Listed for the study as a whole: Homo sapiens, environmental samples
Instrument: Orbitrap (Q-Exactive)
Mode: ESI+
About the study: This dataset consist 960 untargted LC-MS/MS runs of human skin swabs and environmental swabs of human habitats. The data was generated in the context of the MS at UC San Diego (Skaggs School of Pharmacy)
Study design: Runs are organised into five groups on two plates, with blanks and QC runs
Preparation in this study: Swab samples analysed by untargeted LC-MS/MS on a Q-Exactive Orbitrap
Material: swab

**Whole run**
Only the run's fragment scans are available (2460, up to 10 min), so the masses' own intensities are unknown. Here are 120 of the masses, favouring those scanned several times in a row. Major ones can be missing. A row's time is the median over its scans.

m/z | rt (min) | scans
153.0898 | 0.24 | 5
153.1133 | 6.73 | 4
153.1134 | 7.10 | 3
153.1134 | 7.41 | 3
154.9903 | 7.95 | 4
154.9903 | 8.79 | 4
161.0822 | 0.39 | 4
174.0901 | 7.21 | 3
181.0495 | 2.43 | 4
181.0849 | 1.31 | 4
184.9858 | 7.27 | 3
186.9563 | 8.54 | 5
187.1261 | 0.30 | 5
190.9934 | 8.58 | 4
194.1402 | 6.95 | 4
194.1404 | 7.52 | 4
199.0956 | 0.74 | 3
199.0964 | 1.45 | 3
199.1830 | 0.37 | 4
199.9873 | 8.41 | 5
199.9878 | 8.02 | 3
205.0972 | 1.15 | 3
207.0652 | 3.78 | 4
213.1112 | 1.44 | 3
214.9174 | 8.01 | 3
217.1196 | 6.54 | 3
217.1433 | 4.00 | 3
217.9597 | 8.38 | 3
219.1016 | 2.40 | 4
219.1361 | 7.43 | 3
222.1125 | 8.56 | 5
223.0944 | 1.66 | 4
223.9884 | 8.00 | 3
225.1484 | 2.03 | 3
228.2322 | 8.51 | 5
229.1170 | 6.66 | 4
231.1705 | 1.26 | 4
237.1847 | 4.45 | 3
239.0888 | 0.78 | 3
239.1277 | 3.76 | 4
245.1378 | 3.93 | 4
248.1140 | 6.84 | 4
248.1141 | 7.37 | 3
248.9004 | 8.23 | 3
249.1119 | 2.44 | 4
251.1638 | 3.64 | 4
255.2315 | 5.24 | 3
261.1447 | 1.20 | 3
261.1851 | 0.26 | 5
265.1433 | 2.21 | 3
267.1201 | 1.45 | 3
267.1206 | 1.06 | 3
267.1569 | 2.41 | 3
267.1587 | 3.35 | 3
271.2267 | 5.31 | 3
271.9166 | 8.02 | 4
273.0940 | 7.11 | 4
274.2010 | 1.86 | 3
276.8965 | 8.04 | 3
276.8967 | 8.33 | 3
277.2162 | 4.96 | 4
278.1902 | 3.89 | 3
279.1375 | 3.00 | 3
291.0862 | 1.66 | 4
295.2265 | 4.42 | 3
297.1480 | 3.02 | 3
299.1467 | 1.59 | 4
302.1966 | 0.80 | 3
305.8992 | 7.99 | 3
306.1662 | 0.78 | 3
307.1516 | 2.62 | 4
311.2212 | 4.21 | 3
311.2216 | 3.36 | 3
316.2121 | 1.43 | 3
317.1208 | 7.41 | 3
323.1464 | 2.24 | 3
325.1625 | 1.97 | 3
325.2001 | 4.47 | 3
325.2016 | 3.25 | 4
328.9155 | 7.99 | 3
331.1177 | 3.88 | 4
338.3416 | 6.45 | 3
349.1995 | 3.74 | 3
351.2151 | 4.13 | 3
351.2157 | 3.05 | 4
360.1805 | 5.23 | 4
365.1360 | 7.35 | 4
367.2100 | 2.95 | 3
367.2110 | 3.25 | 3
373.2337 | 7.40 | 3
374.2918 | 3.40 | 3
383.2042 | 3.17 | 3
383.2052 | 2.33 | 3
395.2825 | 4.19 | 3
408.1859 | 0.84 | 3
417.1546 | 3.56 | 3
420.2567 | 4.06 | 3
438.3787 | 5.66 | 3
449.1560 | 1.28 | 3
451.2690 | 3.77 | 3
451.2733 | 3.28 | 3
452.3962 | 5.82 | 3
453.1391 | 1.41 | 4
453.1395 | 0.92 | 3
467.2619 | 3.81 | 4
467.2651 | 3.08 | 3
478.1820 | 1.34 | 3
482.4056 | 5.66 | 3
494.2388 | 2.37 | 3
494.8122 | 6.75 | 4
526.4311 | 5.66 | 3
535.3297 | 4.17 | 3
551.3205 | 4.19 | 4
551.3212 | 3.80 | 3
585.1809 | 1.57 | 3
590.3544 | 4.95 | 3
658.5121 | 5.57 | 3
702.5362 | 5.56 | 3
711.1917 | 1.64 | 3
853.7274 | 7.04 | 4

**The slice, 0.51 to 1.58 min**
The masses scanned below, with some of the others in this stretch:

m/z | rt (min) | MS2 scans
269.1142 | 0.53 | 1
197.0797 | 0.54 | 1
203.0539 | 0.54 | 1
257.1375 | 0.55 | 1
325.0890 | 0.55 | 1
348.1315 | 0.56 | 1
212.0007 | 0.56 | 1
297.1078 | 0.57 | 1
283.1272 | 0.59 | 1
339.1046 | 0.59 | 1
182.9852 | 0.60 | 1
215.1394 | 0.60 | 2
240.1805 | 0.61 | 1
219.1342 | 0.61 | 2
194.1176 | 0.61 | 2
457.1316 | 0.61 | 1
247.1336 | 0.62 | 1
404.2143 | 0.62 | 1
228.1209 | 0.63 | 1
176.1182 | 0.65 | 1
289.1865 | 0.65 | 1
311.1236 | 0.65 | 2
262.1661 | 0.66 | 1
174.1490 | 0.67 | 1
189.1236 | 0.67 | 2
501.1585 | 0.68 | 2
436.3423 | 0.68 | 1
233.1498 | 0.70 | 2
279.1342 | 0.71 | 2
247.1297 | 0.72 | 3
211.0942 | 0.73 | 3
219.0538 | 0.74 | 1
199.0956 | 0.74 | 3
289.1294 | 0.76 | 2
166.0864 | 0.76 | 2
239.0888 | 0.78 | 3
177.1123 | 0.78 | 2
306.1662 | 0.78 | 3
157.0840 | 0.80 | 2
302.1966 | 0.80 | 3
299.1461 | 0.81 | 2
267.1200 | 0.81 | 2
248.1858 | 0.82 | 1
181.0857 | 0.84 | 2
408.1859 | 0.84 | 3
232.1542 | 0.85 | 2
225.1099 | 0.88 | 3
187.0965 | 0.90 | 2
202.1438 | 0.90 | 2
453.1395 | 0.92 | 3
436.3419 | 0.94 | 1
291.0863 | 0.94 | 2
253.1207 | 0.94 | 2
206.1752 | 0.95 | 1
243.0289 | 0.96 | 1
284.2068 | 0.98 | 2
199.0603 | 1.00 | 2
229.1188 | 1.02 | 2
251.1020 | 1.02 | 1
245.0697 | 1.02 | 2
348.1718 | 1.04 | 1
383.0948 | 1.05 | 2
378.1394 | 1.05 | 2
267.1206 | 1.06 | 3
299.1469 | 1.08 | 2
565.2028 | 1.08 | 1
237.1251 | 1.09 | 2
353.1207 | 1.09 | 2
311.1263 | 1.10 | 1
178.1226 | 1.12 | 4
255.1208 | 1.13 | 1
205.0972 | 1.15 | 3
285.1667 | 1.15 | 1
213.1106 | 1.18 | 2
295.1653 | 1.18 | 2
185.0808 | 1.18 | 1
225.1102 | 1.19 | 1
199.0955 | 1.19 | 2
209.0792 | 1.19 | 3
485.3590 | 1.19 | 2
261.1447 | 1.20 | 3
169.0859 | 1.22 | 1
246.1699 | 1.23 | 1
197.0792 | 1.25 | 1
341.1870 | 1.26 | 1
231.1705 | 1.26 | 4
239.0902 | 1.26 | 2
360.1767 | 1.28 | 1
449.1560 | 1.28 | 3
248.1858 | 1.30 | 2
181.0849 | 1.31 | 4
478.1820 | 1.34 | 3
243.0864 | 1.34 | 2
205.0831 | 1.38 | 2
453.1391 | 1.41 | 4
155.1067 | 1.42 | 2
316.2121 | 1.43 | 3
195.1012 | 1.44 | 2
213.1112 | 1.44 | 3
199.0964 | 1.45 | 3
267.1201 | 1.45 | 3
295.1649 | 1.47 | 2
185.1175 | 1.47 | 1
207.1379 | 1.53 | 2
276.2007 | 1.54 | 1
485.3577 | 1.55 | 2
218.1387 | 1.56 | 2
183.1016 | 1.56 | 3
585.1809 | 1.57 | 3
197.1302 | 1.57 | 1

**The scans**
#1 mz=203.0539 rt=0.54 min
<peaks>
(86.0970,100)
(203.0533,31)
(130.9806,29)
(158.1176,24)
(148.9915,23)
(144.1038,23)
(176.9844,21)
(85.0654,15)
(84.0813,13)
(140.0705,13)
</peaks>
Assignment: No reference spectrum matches. Formula: undetermined. Small ions: 140.0705 C7H10NO2+, 85.0654 C5H9O+.

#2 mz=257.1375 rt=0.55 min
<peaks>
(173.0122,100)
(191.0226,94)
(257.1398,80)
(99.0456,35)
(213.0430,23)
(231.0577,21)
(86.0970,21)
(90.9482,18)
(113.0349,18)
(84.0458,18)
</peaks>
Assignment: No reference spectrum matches. Formula: undetermined. Small ions: 86.0970 C5H12N+.

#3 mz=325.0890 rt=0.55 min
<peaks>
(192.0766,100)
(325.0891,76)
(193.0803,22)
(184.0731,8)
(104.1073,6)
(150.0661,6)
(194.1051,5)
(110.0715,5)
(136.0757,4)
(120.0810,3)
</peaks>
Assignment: Tentative composition C13H18NaO8+. This scan alone may not settle the call.

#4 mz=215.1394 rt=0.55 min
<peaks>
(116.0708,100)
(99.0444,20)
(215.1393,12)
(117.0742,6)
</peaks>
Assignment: Tentative composition C10H19N2O3+.
Peaks: 99.0444 C5H7O2+; 116.0708 C5H10NO2+; 215.1393 C10H19N2O3+ precursor

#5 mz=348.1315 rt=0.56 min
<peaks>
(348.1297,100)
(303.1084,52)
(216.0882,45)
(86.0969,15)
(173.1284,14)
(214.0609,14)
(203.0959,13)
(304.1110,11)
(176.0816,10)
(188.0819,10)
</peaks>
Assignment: [M+H]+ of C15H17N5O5; probably Kinetin Riboside, OCC1OC(n2cnc3c(NCc4ccco4)ncnc32)C(O)C1O or a near isomer.
Peaks: 86.0969 C5H12N+; 176.0816 C9H10N3O+; 188.0819 C10H10N3O+; 214.0609 C11H8N3O2+; 216.0882 C10H10N5O+; 303.1084 C14H15N4O4+; 348.1297 C15H18N5O5+ precursor
Ranked candidates for C15H17N5O5 [M+H]+: 0.48 Kinetin Riboside, OCC1OC(n2cnc3c(NCc4ccco4)ncnc32)C(O)C1O; 0.06 CC#Cc1nc(N)c2c(C(N)=O)cn(C3OC(CO)C(O)C3O)c2n1; 0.46 not listed

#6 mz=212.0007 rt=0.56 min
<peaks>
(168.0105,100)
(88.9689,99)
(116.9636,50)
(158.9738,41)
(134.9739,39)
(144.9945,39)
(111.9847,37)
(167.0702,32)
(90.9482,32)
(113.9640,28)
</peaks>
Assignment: Likely iron adduct ion: FeC7H10NO3+.

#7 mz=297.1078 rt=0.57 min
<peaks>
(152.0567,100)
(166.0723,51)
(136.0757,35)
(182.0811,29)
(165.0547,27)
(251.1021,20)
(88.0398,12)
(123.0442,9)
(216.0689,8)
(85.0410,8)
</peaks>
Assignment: Tentative composition C13H17N2O6+. This spectrum alone may not be enough to confirm it.

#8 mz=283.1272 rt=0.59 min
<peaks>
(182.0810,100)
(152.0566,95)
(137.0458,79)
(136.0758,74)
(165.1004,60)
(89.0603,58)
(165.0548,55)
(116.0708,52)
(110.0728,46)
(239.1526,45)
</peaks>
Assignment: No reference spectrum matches. Formula: undetermined. Small ions: 137.0458 C5H5N4O+, 136.0758 C8H10NO+, 116.0708 C5H10NO2+, 89.0603 C4H9O2+.

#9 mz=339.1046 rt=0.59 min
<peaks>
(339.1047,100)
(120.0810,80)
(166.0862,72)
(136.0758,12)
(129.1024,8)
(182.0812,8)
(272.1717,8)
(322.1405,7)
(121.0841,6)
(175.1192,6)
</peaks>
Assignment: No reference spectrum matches. Formula: undetermined. Small ions: 136.0758 C8H10NO+, 129.1024 C6H13N2O+, 120.0810 C8H10N+.

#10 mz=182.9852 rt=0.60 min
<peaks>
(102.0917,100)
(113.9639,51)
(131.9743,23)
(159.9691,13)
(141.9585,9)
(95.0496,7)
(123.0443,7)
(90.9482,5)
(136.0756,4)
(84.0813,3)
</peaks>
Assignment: Likely iron adduct ion: FeC5H7N2O2+.

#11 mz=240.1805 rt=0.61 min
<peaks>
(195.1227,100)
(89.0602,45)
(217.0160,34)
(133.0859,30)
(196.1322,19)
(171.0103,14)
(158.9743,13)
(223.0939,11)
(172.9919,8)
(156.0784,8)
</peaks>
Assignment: Likely 3,6,9,12-Tetraoxatetradecan-1-ol, CCOCCOCCOCCOCCO (C10H22O5, [M+NH4]+). Likely class: Organooxygen compounds. This scan alone may not settle the call.
Peaks: 89.0602 C4H9O2+; 195.1227 C8H19O5+
Ranked candidates for C10H22O5 [M+NH4]+: 0.72 3,6,9,12-Tetraoxatetradecan-1-ol, CCOCCOCCOCCOCCO; 0.28 not listed

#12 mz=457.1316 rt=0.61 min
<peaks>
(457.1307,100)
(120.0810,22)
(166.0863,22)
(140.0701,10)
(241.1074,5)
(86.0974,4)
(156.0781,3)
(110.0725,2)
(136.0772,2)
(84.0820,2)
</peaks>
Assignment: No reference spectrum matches. Formula: undetermined. Small ions: 120.0810 C8H10N+.

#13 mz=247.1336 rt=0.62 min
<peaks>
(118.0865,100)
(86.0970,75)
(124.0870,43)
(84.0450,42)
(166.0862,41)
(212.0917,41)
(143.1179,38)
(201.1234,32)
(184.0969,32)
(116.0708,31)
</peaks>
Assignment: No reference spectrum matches. Formula: undetermined. Small ions: 143.1179 C7H15N2O+, 124.0870 C6H10N3+, 86.0970 C5H12N+, 84.0450 C4H6NO+.

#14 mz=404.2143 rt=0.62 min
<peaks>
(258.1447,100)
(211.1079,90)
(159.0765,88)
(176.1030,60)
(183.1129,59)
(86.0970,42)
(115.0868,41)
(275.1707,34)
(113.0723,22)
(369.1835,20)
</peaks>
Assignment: [M+H]+ of C16H29N5O7; a weak lead is CC(C)C(NC(=O)C(N)CCC(=O)O)C(=O)NC(CCCNC(N)=O)C(=O)O or something close to it.
Peaks: 86.0970 C5H12N+; 115.0868 C5H11N2O+; 159.0765 C6H11N2O3+; 176.1030 C6H14N3O3+; 183.1129 C9H15N2O2+; 211.1079 C10H15N2O3+; 258.1447 C11H20N3O4+; 275.1707 C11H23N4O4+

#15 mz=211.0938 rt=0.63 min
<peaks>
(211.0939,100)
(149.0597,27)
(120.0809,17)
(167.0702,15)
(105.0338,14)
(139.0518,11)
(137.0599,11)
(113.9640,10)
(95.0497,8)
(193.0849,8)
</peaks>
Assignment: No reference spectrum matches. Formula: undetermined. Small ions: 120.0809 C8H10N+.

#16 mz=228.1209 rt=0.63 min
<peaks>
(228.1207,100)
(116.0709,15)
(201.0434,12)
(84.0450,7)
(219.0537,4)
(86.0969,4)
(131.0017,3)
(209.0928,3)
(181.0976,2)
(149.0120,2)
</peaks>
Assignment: Tentative composition C9H19NNaO4+. This ion alone may not settle the call.

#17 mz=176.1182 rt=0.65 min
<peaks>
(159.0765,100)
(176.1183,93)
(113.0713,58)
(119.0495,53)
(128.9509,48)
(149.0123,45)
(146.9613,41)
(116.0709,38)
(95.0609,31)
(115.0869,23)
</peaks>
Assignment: Tentative composition C10H14N3+. This scan alone may not settle the call. Much of the strong signal is not assigned to this ion.

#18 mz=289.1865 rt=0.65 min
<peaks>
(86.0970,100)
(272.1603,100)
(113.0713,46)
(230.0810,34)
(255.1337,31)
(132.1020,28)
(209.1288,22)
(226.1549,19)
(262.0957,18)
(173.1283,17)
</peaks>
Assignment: Tentative composition C12H25N4O4+.
Peaks: 86.0970 C5H12N+; 113.0713 C5H9N2O+; 132.1020 C6H14NO2+; 173.1283 C8H17N2O2+; 209.1288 C11H17N2O2+; 226.1549 C11H20N3O2+; 272.1603 C12H22N3O4+

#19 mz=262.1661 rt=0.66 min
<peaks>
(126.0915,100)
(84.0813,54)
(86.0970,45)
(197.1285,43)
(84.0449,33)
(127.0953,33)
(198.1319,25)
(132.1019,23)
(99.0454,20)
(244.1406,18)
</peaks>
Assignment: Tentative composition C12H24NO5+. This scan alone may not settle the call.

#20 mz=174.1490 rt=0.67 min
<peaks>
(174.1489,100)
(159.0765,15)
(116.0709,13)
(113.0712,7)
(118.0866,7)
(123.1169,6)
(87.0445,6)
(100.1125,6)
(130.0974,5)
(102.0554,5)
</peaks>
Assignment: Ion C9H20NO2+, likely [M+H]+ of C9H19NO2; structure open.

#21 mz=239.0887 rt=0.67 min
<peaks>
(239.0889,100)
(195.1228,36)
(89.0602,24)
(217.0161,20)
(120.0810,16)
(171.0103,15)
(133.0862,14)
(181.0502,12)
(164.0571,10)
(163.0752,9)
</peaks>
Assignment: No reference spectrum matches. Formula: undetermined. Precursor loses C2H5NO2 to 164.0571. Small ions: 133.0862 C6H13O3+, 120.0810 C8H10N+, 89.0602 C4H9O2+.

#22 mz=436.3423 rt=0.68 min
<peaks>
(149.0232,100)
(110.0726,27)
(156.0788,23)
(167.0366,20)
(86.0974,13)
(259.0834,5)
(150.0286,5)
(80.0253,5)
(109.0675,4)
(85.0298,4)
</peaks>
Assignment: Ion C26H46NO4+, likely [M+NH4]+ of C26H42O4; structure open. Likely class: Benzene and substituted derivatives.
Peaks: 149.0232 C8H5O3+
Ranked candidates for C26H42O4 [M+NH4]+: 0.10 Dinonyl phthalate, CCCCCCCCCOC(=O)c1ccccc1C(=O)OCCCCCCCCC; 0.03 dinonan-2-yl benzene-1,3-dicarboxylate, CCCCCCCC(C)OC(=O)c1cccc(C(=O)OC(C)CCCCCCC)c1; 0.03 Di(2,6-dimethyl-4-heptyl) phthalate, CC(C)CC(CC(C)C)OC(=O)c1ccccc1C(=O)OC(CC(C)C)CC(C)C; 0.84 not listed

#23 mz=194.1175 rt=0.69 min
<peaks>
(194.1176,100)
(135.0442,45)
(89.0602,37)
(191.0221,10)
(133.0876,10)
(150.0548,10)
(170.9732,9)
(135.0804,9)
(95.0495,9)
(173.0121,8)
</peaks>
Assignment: Ion C11H16NO2+, likely [M+H]+ of C11H15NO2; structure open.
Peaks: 95.0495 C6H7O+; 135.0442 C8H7O2+; 150.0548 C8H8NO2+; 194.1176 C11H16NO2+ precursor

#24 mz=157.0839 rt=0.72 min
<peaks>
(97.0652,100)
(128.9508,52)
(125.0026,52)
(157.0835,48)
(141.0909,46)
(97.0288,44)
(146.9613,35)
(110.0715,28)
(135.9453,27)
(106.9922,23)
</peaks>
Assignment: Tentative composition C6H14NaO3+. This spectrum alone may not be enough to confirm it. Much of the strong signal is not assigned to this ion.

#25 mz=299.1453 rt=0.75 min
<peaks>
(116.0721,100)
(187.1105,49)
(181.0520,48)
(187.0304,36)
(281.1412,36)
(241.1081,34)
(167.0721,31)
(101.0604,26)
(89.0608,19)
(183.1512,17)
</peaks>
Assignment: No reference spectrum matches. Formula: undetermined. Small ions: 101.0604 C5H9O2+.

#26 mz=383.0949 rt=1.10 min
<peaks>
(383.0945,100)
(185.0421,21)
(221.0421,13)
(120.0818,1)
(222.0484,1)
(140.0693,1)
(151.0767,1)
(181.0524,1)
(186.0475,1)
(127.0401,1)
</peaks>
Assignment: [M+Na]+ of C15H20O10; probably Benzoic acid + 1O, 2MeO, O-Hex, COc1cc(C(=O)OC2OC(CO)C(O)C(O)C2O)cc(OC)c1O or a near isomer. Likely class: Tannins.
Peaks: 185.0421 C6H10NaO5+; 221.0421 C9H10NaO5+; 383.0945 C15H20NaO10+ precursor
Ranked candidates for C15H20O10 [M+Na]+: 0.13 Benzoic acid + 1O, 2MeO, O-Hex, COc1cc(C(=O)OC2OC(CO)C(O)C(O)C2O)cc(OC)c1O; 0.04 Glucosyringic acid, COc1cc(C(=O)O)cc(OC)c1OC1OC(CO)C(O)C(O)C1O; 0.83 not listed

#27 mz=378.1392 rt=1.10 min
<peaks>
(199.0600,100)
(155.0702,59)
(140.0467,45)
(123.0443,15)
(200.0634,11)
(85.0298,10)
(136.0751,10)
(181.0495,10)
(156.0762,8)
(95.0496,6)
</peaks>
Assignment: Appears at about the same time as scan 26, and together they fit one molecule, C15H20O10, as [M+Na]+ there and [M+NH4]+ here. Going by this scan only: Glucosyringic acid, COc1cc(C(=O)O)cc(OC)c1OC1OC(CO)C(O)C(O)C1O or a close isomer (C15H20O10, [M+NH4]+). Likely class: Tannins.
Peaks: 95.0496 C6H7O+; 123.0443 C7H7O2+; 140.0467 C7H8O3+•; 155.0702 C8H11O3+; 181.0495 C9H9O4+; 199.0600 C9H11O5+
Ranked candidates for C15H20O10 [M+NH4]+: 0.40 Glucosyringic acid, COc1cc(C(=O)O)cc(OC)c1OC1OC(CO)C(O)C(O)C1O; 0.12 Benzoic acid + 1O, 2MeO, O-Hex, COc1cc(C(=O)OC2OC(CO)C(O)C(O)C2O)cc(OC)c1O; 0.48 not listed

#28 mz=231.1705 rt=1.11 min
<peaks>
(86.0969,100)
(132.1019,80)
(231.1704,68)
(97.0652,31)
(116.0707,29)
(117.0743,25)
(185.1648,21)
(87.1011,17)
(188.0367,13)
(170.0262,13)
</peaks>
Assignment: Ion C11H23N2O3+, likely [M+H]+ of C11H22N2O3; structure open. This scan alone may not settle the call.
Peaks: 86.0969 C5H12N+; 97.0652 C6H9O+; 116.0707 C5H10NO2+; 132.1019 C6H14NO2+; 185.1648 C10H21N2O+; 231.1704 C11H23N2O3+ precursor
Ranked candidates for C11H22N2O3 [M+H]+: 0.19 2-(5-aminopentanoylamino)-4-methylpentanoic acid, CC(C)CC(NC(=O)CCCCN)C(=O)O; 0.04 Valylleucine, CC(C)CC(NC(=O)C(N)C(C)C)C(=O)O; 0.77 not listed

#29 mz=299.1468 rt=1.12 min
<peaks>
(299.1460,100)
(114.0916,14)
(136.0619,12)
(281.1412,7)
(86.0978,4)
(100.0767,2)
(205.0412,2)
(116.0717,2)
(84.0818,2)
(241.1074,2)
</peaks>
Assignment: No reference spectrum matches. Formula: undetermined. Small ions: 136.0619 C5H6N5+, 114.0916 C6H12NO+.

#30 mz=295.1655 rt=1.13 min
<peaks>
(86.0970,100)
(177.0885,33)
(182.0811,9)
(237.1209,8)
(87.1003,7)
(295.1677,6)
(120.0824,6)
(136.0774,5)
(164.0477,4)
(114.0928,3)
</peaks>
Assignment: Ion C15H23N2O4+, likely [M+H]+ of C15H22N2O4; structure open. Likely class: Carboxylic acids and derivatives. This scan alone may not settle the call.
Peaks: 86.0970 C5H12N+; 182.0811 C9H12NO3+; 295.1677 C15H23N2O4+ precursor
Ranked candidates for C15H22N2O4 [M+H]+: 0.24 Ile-Tyr, CCC(C)C(N)C(=O)NC(Cc1ccc(O)cc1)C(=O)O; 0.10 H-Leu-Tyr-OH, CC(C)CC(N)C(=O)NC(Cc1ccc(O)cc1)C(=O)O; 0.66 not listed

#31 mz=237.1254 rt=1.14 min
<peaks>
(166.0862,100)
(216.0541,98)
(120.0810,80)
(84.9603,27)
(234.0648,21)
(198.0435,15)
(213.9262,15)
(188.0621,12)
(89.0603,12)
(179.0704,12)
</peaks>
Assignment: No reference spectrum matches. Formula: undetermined. Small ions: 120.0810 C8H10N+, 89.0603 C4H9O2+.

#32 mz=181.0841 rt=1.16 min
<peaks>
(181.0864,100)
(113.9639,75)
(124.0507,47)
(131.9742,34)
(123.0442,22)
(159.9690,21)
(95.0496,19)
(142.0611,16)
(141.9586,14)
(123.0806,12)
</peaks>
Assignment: Ion C10H13O3+, likely [M+H]+ of C10H12O3; structure open.

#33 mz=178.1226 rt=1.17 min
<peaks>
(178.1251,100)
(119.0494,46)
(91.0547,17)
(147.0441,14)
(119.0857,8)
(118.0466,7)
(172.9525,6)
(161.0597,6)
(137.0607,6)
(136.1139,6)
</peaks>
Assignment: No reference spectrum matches. Formula: undetermined. Precursor loses C3H9N to 119.0494. Small ions: 119.0857 C9H11+, 91.0547 C7H7+.

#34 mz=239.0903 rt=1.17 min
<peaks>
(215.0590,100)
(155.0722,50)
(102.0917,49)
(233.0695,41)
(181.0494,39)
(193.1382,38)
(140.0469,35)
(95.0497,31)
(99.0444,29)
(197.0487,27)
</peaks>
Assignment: Tentative composition C12H15O5+. This scan alone may not settle the call. Much of the strong signal is not assigned to this ion.

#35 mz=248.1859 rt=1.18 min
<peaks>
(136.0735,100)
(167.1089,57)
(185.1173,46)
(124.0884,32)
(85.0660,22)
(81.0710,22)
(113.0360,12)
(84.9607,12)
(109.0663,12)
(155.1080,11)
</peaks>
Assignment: Tentative composition C12H26NO4+.
Peaks: 185.1173 C10H17O3+

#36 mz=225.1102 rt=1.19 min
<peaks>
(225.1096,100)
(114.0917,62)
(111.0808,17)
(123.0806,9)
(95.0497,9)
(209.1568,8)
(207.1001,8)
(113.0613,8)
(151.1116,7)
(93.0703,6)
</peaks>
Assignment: Tentative composition C10H18NaO4+. This scan alone may not settle the call.

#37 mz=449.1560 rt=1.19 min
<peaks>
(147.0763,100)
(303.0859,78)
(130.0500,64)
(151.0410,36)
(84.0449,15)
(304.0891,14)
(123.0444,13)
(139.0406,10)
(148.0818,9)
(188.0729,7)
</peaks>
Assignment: Ion C21H25N2O9+, likely [M+H]+ of C21H24N2O9; structure open.
Peaks: 84.0449 C4H6NO+; 123.0444 C7H7O2+; 130.0500 C5H8NO3+; 147.0763 C5H11N2O3+; 303.0859 C16H15O6+
Ranked candidates for C21H24N2O9 [M+H]+: 0.15 NC(=O)CCC(NCc1c(O)cc(O)c2c1OC(c1ccc(O)c(O)c1)C(O)C2)C(=O)O (in silico); 0.85 not listed

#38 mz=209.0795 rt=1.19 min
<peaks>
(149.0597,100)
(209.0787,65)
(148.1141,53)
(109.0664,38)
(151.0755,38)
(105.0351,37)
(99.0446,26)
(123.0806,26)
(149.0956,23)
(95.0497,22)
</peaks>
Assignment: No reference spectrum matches. Formula: undetermined. Precursor loses C2H4O2 to 149.0597. Small ions: 99.0446 C5H7O2+, 95.0497 C6H7O+.

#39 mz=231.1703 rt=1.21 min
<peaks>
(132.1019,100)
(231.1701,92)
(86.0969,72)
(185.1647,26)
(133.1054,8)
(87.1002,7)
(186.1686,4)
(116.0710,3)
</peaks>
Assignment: Ion C11H23N2O3+, likely [M+H]+ of C11H22N2O3; structure open. Likely class: Carboxylic acids and derivatives.
Peaks: 86.0969 C5H12N+; 132.1019 C6H14NO2+; 185.1647 C10H21N2O+; 231.1701 C11H23N2O3+ precursor
Ranked candidates for C11H22N2O3 [M+H]+: 0.25 Valylleucine, CC(C)CC(NC(=O)C(N)C(C)C)C(=O)O; 0.11 ValylIsoleucine, CCC(C)C(NC(=O)C(N)C(C)C)C(=O)O; 0.04 Leucylvaline, CC(C)CC(N)C(=O)NC(C(=O)O)C(C)C; 0.60 not listed

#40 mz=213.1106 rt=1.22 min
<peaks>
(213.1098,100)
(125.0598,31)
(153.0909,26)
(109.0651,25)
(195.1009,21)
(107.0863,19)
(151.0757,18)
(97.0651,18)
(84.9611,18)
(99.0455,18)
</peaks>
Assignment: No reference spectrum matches. Formula: undetermined. Precursor loses H2O to 195.1009, C2H4O2 to 153.0909. Small ions: 125.0598 C7H9O2+, 109.0651 C7H9O+, 97.0651 C6H9O+.

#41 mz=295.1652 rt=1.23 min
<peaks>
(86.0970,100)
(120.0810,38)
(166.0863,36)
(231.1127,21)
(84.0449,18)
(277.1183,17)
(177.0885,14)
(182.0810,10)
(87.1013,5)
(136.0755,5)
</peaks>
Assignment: [M+H]+ of C15H22N2O4; a weak lead is H-Leu-Tyr-OH, CC(C)CC(N)C(=O)NC(Cc1ccc(O)cc1)C(=O)O or something close to it. Likely class: Carboxylic acids and derivatives.
Peaks: 84.0449 C4H6NO+; 86.0970 C5H12N+; 120.0810 C8H10N+; 136.0755 C8H10NO+; 166.0863 C9H12NO2+; 182.0810 C9H12NO3+; 231.1127 C13H15N2O2+

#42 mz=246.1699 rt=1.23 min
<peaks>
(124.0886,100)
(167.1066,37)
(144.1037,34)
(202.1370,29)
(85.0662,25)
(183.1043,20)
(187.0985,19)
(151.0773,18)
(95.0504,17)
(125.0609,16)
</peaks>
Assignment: The ion is C12H24NO4+.

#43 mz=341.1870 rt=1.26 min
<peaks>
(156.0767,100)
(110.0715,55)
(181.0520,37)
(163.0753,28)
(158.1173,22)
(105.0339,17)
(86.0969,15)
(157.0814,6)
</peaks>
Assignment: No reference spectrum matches. Formula: undetermined. Small ions: 110.0715 C5H8N3+, 86.0969 C5H12N+.

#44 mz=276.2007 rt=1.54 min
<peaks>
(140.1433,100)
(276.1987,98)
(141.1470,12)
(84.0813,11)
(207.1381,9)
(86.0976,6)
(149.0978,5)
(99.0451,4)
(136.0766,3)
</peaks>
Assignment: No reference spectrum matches. Formula: undetermined. Small ions: 140.1433 C9H18N+, 84.0813 C5H10N+.

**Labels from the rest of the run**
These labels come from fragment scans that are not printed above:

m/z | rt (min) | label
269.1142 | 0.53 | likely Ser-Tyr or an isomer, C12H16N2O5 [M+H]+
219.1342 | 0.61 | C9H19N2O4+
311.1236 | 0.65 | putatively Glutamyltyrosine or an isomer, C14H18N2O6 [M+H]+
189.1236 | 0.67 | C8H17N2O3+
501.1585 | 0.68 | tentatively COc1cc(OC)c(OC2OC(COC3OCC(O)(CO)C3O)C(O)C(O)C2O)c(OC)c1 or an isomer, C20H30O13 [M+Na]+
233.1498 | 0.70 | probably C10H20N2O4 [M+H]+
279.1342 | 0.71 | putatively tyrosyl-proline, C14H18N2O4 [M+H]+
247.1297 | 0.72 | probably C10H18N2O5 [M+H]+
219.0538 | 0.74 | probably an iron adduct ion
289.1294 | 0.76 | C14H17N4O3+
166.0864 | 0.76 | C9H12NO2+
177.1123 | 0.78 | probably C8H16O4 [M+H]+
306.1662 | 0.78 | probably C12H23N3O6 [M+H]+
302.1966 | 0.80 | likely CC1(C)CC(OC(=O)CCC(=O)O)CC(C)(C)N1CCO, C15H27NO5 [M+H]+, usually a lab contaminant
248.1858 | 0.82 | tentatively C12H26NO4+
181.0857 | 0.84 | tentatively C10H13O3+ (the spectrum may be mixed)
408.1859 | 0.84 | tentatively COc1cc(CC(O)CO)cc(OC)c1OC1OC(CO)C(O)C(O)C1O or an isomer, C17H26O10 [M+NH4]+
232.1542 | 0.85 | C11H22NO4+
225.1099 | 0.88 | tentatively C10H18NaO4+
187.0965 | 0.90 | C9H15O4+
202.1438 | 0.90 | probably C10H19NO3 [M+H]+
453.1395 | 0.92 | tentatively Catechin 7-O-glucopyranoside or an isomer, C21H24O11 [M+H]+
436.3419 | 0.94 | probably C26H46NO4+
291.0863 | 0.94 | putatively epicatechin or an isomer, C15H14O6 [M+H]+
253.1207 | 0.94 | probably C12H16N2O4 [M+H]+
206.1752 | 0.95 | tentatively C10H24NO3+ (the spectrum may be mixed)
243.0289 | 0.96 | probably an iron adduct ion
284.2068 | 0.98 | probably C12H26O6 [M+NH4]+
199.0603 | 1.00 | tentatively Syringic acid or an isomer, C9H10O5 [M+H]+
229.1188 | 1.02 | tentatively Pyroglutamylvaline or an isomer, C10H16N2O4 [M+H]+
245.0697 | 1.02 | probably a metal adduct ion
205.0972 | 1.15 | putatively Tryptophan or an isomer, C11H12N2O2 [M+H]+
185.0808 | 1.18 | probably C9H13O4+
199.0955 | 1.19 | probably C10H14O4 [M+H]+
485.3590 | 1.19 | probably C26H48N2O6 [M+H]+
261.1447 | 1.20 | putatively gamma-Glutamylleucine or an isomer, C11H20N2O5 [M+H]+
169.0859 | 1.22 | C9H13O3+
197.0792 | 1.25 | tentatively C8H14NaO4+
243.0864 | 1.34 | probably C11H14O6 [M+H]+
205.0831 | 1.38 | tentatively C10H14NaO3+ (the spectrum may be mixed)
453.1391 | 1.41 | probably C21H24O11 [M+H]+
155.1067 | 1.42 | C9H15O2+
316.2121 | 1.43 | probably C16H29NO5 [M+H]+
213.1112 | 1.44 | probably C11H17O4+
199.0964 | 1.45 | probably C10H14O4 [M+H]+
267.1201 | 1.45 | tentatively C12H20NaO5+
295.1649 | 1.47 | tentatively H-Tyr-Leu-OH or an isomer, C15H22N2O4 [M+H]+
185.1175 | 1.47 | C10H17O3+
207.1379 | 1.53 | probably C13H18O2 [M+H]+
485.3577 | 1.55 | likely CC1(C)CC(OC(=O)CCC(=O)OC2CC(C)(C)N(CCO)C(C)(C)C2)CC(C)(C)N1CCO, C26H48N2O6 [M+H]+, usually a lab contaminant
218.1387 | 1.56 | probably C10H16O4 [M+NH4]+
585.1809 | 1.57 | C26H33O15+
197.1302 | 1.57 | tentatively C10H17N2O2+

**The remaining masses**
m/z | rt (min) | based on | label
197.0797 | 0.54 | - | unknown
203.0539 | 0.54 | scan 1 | unknown
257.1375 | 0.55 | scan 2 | unknown
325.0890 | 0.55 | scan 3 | tentatively C13H18NaO8+
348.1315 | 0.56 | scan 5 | likely Kinetin Riboside or an isomer, C15H17N5O5 [M+H]+
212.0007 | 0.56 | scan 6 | probably an iron adduct ion
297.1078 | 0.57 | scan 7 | tentatively C13H17N2O6+
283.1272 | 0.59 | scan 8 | unknown
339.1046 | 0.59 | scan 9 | unknown
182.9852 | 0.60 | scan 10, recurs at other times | probably an iron adduct ion (perhaps background, or a peak's tail)
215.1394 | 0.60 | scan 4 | tentatively C10H19N2O3+
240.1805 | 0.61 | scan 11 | likely 3,6,9,12-Tetraoxatetradecan-1-ol, C10H22O5 [M+NH4]+, usually a lab contaminant
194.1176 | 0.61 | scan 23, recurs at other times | probably C11H15NO2 [M+H]+ (perhaps background, or a peak's tail)
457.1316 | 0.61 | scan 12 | unknown
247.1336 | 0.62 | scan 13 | unknown
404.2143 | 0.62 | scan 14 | tentatively CC(C)C(NC(=O)C(N)CCC(=O)O)C(=O)NC(CCCNC(N)=O)C(=O)O or an isomer, C16H29N5O7 [M+H]+
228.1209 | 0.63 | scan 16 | tentatively C9H19NNaO4+
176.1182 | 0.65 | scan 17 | tentatively C10H14N3+ (the spectrum may be mixed)
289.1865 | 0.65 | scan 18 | tentatively C12H25N4O4+
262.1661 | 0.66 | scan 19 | tentatively C12H24NO5+
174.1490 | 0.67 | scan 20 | probably C9H19NO2 [M+H]+
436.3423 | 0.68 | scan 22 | probably C26H42O4 [M+NH4]+
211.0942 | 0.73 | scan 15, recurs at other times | unknown (perhaps background, or a peak's tail)
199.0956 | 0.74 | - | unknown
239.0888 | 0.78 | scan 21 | unknown
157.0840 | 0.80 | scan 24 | tentatively C6H14NaO3+ (the spectrum may be mixed)
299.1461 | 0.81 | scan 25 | unknown
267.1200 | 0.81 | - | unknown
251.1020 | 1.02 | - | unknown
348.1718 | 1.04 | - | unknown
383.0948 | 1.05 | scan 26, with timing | likely Benzoic acid + 1O, 2MeO, O-Hex or an isomer, C15H20O10 [M+Na]+, though it may just be [M+Na]+ of the molecule that gives 378.1394 (Glucosyringic acid or an isomer)
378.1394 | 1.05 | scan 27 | Glucosyringic acid or an isomer, C15H20O10 [M+NH4]+
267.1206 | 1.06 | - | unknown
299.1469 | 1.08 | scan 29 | unknown
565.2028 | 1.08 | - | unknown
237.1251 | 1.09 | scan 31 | unknown
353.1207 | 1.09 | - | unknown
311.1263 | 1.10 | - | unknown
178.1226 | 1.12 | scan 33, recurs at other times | unknown (perhaps background, or a peak's tail)
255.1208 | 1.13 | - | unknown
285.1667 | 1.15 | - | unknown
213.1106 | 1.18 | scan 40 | unknown
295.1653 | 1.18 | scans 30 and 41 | tentatively H-Leu-Tyr-OH or an isomer, C15H22N2O4 [M+H]+
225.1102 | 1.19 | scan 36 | tentatively C10H18NaO4+
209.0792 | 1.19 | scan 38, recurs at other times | unknown (perhaps background, or a peak's tail)
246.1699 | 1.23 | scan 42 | probably C12H24NO4+
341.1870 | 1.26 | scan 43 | unknown
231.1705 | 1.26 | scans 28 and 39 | probably C11H22N2O3 [M+H]+
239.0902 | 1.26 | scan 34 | tentatively C12H15O5+ (the spectrum may be mixed)
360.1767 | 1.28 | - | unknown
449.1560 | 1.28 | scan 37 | probably C21H24N2O9 [M+H]+
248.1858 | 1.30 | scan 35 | tentatively C12H26NO4+
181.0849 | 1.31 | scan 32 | probably C10H12O3 [M+H]+
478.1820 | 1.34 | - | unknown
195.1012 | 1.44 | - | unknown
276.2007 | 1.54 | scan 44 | unknown
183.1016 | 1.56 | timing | probably [M+H-H2O]+ of the molecule that gives 218.1387 (C10H16O4)

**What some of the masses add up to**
- At 1.56 min, 2 masses probably come from one molecule, C10H16O4: 218.1387 [M+NH4]+ and 183.1016 [M+H-H2O]+.